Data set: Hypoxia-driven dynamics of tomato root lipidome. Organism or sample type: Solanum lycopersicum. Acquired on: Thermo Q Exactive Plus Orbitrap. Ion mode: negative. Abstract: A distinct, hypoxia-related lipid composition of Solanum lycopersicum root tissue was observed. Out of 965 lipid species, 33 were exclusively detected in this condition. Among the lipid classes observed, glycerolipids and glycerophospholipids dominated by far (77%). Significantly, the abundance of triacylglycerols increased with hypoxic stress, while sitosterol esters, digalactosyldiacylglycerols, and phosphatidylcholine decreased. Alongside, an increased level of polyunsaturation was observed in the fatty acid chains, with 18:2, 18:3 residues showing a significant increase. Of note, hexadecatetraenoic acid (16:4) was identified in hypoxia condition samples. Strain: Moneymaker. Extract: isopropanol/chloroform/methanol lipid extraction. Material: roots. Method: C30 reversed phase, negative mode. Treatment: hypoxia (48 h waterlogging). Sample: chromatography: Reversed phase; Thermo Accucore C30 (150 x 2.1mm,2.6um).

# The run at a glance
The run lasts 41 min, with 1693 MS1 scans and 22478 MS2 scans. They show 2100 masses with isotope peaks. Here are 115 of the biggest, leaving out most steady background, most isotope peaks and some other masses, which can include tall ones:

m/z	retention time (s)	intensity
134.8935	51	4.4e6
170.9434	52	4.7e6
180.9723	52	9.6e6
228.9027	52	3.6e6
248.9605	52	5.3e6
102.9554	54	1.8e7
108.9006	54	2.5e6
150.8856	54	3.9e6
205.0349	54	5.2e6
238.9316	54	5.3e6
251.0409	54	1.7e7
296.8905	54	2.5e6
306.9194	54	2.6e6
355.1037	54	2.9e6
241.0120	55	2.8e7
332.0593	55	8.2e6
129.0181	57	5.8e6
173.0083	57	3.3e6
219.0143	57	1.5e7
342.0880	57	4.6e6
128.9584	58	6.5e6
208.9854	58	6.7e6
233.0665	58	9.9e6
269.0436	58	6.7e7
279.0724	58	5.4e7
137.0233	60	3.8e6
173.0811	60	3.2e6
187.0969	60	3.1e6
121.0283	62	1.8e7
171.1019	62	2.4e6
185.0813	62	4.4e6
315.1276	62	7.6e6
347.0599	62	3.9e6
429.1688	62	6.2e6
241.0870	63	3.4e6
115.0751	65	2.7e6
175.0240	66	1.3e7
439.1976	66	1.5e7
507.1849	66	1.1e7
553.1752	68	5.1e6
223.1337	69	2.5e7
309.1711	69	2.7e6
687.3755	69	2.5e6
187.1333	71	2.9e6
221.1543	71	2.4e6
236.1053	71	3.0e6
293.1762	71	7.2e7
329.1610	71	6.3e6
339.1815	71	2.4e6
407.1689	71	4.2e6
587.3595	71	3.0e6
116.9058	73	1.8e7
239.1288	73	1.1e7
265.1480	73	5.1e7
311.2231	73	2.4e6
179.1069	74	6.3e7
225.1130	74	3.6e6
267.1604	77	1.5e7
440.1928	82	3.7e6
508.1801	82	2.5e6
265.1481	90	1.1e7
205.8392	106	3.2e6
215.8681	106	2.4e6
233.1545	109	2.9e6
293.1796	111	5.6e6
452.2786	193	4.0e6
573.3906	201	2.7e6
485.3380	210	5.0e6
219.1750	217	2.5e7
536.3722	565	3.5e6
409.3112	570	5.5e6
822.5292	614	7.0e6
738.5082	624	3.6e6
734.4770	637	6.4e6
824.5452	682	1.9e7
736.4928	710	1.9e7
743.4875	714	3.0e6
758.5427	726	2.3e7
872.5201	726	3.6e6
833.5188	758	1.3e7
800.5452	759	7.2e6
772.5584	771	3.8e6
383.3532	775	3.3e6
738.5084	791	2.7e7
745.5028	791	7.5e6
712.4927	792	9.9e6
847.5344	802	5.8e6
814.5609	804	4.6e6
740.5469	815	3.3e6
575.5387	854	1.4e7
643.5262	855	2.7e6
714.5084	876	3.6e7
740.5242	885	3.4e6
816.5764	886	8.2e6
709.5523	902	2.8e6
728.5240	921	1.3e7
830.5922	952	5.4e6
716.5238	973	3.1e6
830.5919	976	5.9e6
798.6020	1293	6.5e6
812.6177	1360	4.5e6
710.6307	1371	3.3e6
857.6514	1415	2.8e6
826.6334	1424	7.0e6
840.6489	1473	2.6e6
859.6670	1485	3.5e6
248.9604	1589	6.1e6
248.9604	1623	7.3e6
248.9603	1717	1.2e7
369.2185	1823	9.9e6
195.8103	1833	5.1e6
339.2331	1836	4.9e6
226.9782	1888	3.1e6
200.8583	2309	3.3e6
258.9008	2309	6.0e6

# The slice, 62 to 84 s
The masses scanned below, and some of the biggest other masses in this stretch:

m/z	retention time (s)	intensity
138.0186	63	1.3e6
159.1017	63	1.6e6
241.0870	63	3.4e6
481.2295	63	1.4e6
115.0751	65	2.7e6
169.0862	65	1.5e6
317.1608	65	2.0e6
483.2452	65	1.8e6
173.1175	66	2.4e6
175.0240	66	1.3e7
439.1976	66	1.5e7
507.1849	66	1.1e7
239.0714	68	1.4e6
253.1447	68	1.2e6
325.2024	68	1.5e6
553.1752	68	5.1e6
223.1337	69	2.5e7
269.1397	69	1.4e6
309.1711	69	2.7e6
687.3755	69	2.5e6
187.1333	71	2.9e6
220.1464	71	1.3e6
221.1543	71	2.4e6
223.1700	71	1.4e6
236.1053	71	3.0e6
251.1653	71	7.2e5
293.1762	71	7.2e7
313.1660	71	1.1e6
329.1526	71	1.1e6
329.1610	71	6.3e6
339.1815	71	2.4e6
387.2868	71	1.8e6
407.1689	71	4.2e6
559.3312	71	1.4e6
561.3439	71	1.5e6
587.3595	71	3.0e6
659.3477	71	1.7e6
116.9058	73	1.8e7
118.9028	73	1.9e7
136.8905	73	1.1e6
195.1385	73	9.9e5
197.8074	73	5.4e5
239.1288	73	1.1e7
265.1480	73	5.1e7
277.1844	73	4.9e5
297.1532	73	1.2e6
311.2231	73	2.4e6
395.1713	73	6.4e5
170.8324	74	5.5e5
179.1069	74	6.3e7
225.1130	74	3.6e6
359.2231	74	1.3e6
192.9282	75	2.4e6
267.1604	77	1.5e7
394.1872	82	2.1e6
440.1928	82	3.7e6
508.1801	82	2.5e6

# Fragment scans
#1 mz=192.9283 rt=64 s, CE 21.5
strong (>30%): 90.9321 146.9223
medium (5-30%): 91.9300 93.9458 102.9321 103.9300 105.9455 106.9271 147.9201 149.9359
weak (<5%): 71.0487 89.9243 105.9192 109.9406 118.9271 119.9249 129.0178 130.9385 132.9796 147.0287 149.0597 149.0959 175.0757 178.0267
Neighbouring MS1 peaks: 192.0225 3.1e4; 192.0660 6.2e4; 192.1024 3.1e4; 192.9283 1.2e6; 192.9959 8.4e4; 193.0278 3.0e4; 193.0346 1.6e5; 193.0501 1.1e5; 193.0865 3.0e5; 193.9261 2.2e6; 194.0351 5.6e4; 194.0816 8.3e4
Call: Likely inorganic or metal-containing ion.

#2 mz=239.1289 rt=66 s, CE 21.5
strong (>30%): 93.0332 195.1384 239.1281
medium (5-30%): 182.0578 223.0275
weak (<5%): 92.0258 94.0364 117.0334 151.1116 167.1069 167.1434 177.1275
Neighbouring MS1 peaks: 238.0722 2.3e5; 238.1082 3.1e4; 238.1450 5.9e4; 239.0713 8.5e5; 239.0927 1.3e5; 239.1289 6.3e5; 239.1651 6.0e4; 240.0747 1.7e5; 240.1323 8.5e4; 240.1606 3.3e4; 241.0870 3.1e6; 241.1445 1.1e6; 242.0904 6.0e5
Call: Tentative composition C13H19O4-. A better scan would help confirm this. The spectrum may be mixed.

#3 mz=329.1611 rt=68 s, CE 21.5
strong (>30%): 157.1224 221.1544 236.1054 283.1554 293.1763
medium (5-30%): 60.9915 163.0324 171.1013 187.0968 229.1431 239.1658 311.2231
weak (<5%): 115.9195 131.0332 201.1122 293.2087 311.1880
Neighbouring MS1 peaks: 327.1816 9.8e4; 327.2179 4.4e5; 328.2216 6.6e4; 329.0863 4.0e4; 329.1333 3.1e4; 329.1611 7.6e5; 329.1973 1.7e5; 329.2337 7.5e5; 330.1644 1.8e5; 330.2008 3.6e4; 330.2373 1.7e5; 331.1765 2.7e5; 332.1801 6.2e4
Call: Tentative composition C16H25O7-. Another ion of the same compound would help confirm this. The spectrum may be mixed.
Peak formulas, by exact mass:
- 157.1224: C9H17O2-
- 187.0968: C9H15O4-
- 221.1544: C14H21O2-
- 236.1054: C13H16O4-•
- 239.1658: C14H23O3-
- 283.1554: C15H23O5-

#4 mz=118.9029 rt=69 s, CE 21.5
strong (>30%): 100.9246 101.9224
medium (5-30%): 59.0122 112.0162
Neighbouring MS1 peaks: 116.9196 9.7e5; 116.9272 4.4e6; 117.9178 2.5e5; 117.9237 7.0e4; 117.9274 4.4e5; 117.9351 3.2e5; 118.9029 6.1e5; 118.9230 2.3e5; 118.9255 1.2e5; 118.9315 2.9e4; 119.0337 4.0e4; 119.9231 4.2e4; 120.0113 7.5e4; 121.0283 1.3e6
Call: Likely inorganic or metal-containing ion.

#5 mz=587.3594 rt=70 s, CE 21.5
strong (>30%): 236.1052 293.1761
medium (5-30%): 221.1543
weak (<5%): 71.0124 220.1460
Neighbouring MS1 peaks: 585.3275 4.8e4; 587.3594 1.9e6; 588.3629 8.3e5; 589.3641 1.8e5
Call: Tentative composition C34H51O8-.
Peak formulas, by exact mass:
- 221.1543: C14H21O2-
- 236.1052: C13H16O4-•
- 293.1761: C17H25O4-

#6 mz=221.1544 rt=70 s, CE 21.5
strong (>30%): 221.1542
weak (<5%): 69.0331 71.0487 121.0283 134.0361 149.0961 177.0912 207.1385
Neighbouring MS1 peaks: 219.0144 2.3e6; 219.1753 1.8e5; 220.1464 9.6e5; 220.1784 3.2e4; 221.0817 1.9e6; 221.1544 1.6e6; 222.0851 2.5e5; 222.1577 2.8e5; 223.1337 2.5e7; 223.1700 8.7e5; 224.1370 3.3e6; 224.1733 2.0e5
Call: Elutes with scan 5, which has this ion among its fragments, so it may be a piece broken off in the ion source. Going by this scan only: Tentative composition C14H21O2-. A better scan would help confirm this. The spectrum may be mixed.

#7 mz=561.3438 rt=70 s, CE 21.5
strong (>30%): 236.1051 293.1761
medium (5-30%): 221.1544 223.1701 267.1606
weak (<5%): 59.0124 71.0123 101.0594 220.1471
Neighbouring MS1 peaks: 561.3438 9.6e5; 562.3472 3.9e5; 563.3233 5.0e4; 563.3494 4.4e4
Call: Tentative composition C32H49O8-.
Peak formulas, by exact mass:
- 221.1544: C14H21O2-
- 223.1701: C14H23O2-
- 236.1051: C13H16O4-•
- 267.1606: C15H23O4-
- 293.1761: C17H25O4-

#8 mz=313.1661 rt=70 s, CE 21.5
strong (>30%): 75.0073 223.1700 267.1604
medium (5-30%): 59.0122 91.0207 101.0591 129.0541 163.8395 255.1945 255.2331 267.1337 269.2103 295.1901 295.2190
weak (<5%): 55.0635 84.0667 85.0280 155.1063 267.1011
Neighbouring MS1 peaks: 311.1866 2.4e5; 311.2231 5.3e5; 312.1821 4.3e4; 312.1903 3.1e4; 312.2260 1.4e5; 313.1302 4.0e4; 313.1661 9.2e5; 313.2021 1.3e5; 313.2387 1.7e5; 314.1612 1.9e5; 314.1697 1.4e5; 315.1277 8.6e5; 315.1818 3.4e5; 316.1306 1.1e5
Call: Tentative composition C16H25O6-.
Peak formulas, by exact mass:
- 223.1700: C14H23O2-
- 267.1604: C15H23O4-

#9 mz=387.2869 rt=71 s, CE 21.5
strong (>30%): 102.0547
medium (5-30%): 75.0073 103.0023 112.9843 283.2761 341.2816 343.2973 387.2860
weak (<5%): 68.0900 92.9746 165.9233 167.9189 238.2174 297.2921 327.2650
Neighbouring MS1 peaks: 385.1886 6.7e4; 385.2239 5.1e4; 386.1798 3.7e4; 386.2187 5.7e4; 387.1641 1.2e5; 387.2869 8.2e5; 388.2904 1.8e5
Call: Tentative composition C20H39N2O5-.

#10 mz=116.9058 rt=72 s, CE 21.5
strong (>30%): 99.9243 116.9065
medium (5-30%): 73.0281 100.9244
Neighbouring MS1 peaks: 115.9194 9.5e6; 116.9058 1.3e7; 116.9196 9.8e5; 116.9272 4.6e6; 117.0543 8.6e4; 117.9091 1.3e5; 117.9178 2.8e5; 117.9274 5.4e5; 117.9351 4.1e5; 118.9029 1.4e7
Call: Likely inorganic or metal-containing ion. A better scan would help confirm this.

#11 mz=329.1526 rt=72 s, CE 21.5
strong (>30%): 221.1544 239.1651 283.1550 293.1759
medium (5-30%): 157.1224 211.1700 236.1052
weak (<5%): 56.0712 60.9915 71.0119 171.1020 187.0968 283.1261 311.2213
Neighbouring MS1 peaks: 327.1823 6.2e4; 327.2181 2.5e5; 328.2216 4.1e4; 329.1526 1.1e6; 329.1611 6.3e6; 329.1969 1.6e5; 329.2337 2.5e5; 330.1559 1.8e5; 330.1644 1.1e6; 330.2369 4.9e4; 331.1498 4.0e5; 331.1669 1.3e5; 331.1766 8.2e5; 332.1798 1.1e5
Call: Ion C17H26ClO4-, likely [M+Cl]- of C17H26O4; structure open. The spectrum may be mixed.
Peak formulas, by exact mass:
- 157.1224: C9H17O2-
- 211.1700: C13H23O2-
- 221.1544: C14H21O2-
- 239.1651: C14H23O3-
- 293.1759: C17H25O4-

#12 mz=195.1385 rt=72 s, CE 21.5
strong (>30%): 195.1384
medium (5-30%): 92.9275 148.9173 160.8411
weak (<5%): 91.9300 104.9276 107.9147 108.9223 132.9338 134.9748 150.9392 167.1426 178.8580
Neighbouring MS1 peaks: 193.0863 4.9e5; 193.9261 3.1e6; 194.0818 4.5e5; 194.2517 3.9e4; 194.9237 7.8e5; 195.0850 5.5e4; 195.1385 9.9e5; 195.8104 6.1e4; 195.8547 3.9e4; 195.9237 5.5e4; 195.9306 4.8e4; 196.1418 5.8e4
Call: Likely inorganic or metal-containing ion. The spectrum may be mixed.

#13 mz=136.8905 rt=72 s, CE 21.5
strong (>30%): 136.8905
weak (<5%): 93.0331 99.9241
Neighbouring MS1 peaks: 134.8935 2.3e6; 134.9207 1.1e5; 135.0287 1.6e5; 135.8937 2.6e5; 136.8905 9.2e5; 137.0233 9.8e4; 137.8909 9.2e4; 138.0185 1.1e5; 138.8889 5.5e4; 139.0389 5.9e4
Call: Likely inorganic or metal-containing ion. A better scan would help confirm this.

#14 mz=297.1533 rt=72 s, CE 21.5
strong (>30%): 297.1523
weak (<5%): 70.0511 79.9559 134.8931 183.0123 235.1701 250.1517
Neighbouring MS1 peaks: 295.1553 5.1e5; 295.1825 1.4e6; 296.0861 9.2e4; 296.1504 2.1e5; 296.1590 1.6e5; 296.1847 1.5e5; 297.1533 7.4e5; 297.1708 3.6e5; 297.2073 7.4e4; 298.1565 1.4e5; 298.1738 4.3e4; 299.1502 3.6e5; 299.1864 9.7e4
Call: Tentative composition C16H25O3S-.

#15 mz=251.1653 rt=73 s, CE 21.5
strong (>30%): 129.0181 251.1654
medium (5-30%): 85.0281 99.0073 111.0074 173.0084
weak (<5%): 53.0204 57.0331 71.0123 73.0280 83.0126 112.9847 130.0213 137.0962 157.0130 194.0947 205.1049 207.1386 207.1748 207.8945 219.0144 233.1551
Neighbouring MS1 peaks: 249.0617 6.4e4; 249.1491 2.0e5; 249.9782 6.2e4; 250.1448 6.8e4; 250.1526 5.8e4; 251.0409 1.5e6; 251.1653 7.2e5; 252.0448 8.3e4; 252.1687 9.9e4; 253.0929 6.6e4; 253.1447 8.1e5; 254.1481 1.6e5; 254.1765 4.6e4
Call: Tentative composition C15H23O3-. The spectrum may be mixed.

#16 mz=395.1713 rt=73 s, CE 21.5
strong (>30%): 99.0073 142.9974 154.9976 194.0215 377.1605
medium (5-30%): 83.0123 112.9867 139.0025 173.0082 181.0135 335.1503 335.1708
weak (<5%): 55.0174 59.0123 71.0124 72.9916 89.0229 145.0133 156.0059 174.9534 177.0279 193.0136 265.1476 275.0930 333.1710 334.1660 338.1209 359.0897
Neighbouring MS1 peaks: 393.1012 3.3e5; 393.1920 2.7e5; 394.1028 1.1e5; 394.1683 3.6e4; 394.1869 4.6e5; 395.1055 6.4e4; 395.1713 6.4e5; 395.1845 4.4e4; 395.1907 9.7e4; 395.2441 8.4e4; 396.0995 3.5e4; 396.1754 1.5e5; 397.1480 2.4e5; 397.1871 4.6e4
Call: Tentative composition C20H27O8-.
Peak formulas, by exact mass:
- 173.0082: C6H5O6-
- 181.0135: C8H5O5-
- 194.0215: C9H6O5-•
- 275.0930: C15H15O5-
- 335.1503: C18H23O6-
- 377.1605: C20H25O7-

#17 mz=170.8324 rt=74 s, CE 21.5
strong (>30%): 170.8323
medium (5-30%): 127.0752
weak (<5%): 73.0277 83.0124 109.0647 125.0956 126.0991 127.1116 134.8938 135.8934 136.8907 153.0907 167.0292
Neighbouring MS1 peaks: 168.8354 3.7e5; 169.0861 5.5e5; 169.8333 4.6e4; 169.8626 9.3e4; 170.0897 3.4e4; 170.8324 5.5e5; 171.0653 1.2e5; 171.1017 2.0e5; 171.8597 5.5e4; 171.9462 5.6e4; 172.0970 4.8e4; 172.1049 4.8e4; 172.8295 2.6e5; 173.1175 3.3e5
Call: Likely inorganic or metal-containing ion. A better scan would help confirm this.

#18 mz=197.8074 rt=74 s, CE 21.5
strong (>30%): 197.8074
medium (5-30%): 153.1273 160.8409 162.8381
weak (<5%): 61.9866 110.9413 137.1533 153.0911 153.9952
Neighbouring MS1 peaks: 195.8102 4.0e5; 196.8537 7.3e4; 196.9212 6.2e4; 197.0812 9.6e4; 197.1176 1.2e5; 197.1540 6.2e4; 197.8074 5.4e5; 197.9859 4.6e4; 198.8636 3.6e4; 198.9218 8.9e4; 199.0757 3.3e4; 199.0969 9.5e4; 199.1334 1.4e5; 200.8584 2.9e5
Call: Likely inorganic or metal-containing ion. A better scan would help confirm this.

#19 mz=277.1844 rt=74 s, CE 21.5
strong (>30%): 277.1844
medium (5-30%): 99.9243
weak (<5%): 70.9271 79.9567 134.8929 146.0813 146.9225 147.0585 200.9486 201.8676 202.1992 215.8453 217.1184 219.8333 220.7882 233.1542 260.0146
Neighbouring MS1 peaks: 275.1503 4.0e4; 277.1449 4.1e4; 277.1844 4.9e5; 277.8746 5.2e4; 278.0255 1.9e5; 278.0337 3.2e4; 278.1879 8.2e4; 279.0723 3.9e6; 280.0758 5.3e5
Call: Tentative composition C14H29O3S-. A better scan would help confirm this.

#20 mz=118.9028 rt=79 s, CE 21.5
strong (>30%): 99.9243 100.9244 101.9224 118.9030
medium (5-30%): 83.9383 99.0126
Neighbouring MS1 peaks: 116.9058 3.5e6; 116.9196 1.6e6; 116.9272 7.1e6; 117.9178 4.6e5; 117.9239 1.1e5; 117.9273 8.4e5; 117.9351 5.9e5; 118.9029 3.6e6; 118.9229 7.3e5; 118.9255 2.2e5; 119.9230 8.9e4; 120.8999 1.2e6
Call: Likely inorganic or metal-containing ion. A better scan would help confirm this.

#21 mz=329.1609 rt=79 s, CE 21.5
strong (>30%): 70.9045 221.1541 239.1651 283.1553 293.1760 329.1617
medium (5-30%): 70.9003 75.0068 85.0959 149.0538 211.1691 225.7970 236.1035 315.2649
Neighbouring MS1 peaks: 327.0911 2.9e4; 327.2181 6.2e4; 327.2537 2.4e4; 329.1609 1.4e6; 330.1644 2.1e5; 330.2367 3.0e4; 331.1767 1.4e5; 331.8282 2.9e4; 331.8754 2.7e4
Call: Tentative composition C16H25O7-. A better scan would help confirm this.
Peak formulas, by exact mass:
- 221.1541: C14H21O2-
- 239.1651: C14H23O3-
- 283.1553: C15H23O5-
- 329.1617: precursor

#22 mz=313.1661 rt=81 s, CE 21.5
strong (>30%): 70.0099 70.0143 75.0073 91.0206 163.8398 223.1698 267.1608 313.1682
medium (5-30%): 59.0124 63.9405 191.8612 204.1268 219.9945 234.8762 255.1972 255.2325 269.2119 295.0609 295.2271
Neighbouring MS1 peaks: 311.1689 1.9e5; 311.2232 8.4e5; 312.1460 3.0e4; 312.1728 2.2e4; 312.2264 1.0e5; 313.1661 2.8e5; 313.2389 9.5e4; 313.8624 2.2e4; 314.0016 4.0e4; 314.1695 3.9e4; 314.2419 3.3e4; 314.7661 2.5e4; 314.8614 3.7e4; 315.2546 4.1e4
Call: Tentative composition C16H25O6-.

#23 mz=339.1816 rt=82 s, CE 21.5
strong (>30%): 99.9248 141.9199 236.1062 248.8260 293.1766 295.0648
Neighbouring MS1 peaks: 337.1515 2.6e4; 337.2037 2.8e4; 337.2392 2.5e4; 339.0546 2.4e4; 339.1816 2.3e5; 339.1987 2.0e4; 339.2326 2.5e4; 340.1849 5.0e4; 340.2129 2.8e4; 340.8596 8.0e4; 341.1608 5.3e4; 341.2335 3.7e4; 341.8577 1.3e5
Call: Elutes with scan 11, and the two masses fit one molecule, C17H26O4, as [M+Cl]- there and [M+HCOO]- here. That would make the ion C18H27O6-.

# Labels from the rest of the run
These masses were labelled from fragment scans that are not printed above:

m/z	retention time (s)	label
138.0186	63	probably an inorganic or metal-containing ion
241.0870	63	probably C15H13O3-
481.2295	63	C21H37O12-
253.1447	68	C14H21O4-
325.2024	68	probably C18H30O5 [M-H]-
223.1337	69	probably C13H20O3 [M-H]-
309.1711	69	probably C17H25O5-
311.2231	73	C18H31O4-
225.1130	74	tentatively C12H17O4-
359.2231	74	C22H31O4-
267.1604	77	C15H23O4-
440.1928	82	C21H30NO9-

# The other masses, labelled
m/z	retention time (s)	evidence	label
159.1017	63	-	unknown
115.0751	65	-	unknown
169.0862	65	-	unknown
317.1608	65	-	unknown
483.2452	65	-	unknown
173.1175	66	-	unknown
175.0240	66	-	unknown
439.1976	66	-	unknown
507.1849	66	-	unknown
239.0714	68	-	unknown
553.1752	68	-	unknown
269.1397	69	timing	probably [M+HCOO]- of the molecule that gives 223.1337 (C13H20O3)
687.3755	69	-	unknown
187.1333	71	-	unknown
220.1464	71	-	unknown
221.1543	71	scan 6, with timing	C14H21O2-, probably an in-source fragment of the molecule that gives 561.3439 (tentatively C32H49O8-)
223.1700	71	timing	probably an in-source fragment of the molecule that gives 561.3439 (tentatively C32H49O8-)
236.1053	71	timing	probably an in-source fragment of the molecule that gives 561.3439 (tentatively C32H49O8-)
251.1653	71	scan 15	tentatively C15H23O3- (the spectrum may be mixed)
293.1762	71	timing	probably [M-H]- of the molecule that gives 329.1526 (C17H26O4)
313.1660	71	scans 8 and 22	tentatively C16H25O6-
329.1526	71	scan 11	probably C17H26O4 [M+Cl]- (the spectrum may be mixed)
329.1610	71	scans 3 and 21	tentatively C16H25O7- (the spectrum may be mixed)
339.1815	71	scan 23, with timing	probably [M+HCOO]- of the molecule that gives 329.1526 (C17H26O4)
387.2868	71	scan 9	tentatively C20H39N2O5-
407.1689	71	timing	probably [M+CF3COO]- of the molecule that gives 329.1526 (C17H26O4)
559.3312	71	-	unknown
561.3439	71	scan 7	tentatively C32H49O8-
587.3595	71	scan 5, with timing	probably [2M-H]- of the molecule that gives 329.1526 (C17H26O4)
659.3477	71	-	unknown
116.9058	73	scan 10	probably an inorganic or metal-containing ion
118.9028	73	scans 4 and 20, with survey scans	probably an isotope peak of 116.9058
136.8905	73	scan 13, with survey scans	probably an isotope peak of 134.8935
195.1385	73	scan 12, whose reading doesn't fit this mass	unknown
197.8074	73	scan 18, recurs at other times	probably an inorganic or metal-containing ion (perhaps background, or a peak's tail)
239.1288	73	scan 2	tentatively C13H19O4- (the spectrum may be mixed)
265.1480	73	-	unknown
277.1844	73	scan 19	tentatively C14H29O3S-
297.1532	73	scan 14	tentatively C16H25O3S-
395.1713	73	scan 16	tentatively C20H27O8-
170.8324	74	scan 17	probably an inorganic or metal-containing ion
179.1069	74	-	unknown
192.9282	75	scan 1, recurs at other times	probably an inorganic or metal-containing ion (perhaps background, or a peak's tail)
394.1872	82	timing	probably [M-H]- of the molecule that gives 440.1928 (C20H29NO7)
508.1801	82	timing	probably [M+HCOO+HCOONa]- of the molecule that gives 440.1928 (C20H29NO7)

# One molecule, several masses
- At 69 s, 2 masses probably come from one molecule, C13H20O3: 223.1337 [M-H]- and 269.1397 [M+HCOO]-.
- At 71 s, 5 masses probably come from one molecule, C17H26O4: 329.1526 [M+Cl]-, 293.1762 [M-H]-, 339.1815 [M+HCOO]-, 407.1689 [M+CF3COO]- and 587.3595 [2M-H]-.
- At 82 s, 3 masses probably come from one molecule, C20H29NO7: 440.1928 [M+HCOO]-, 394.1872 [M-H]- and 508.1801 [M+HCOO+HCOONa]-.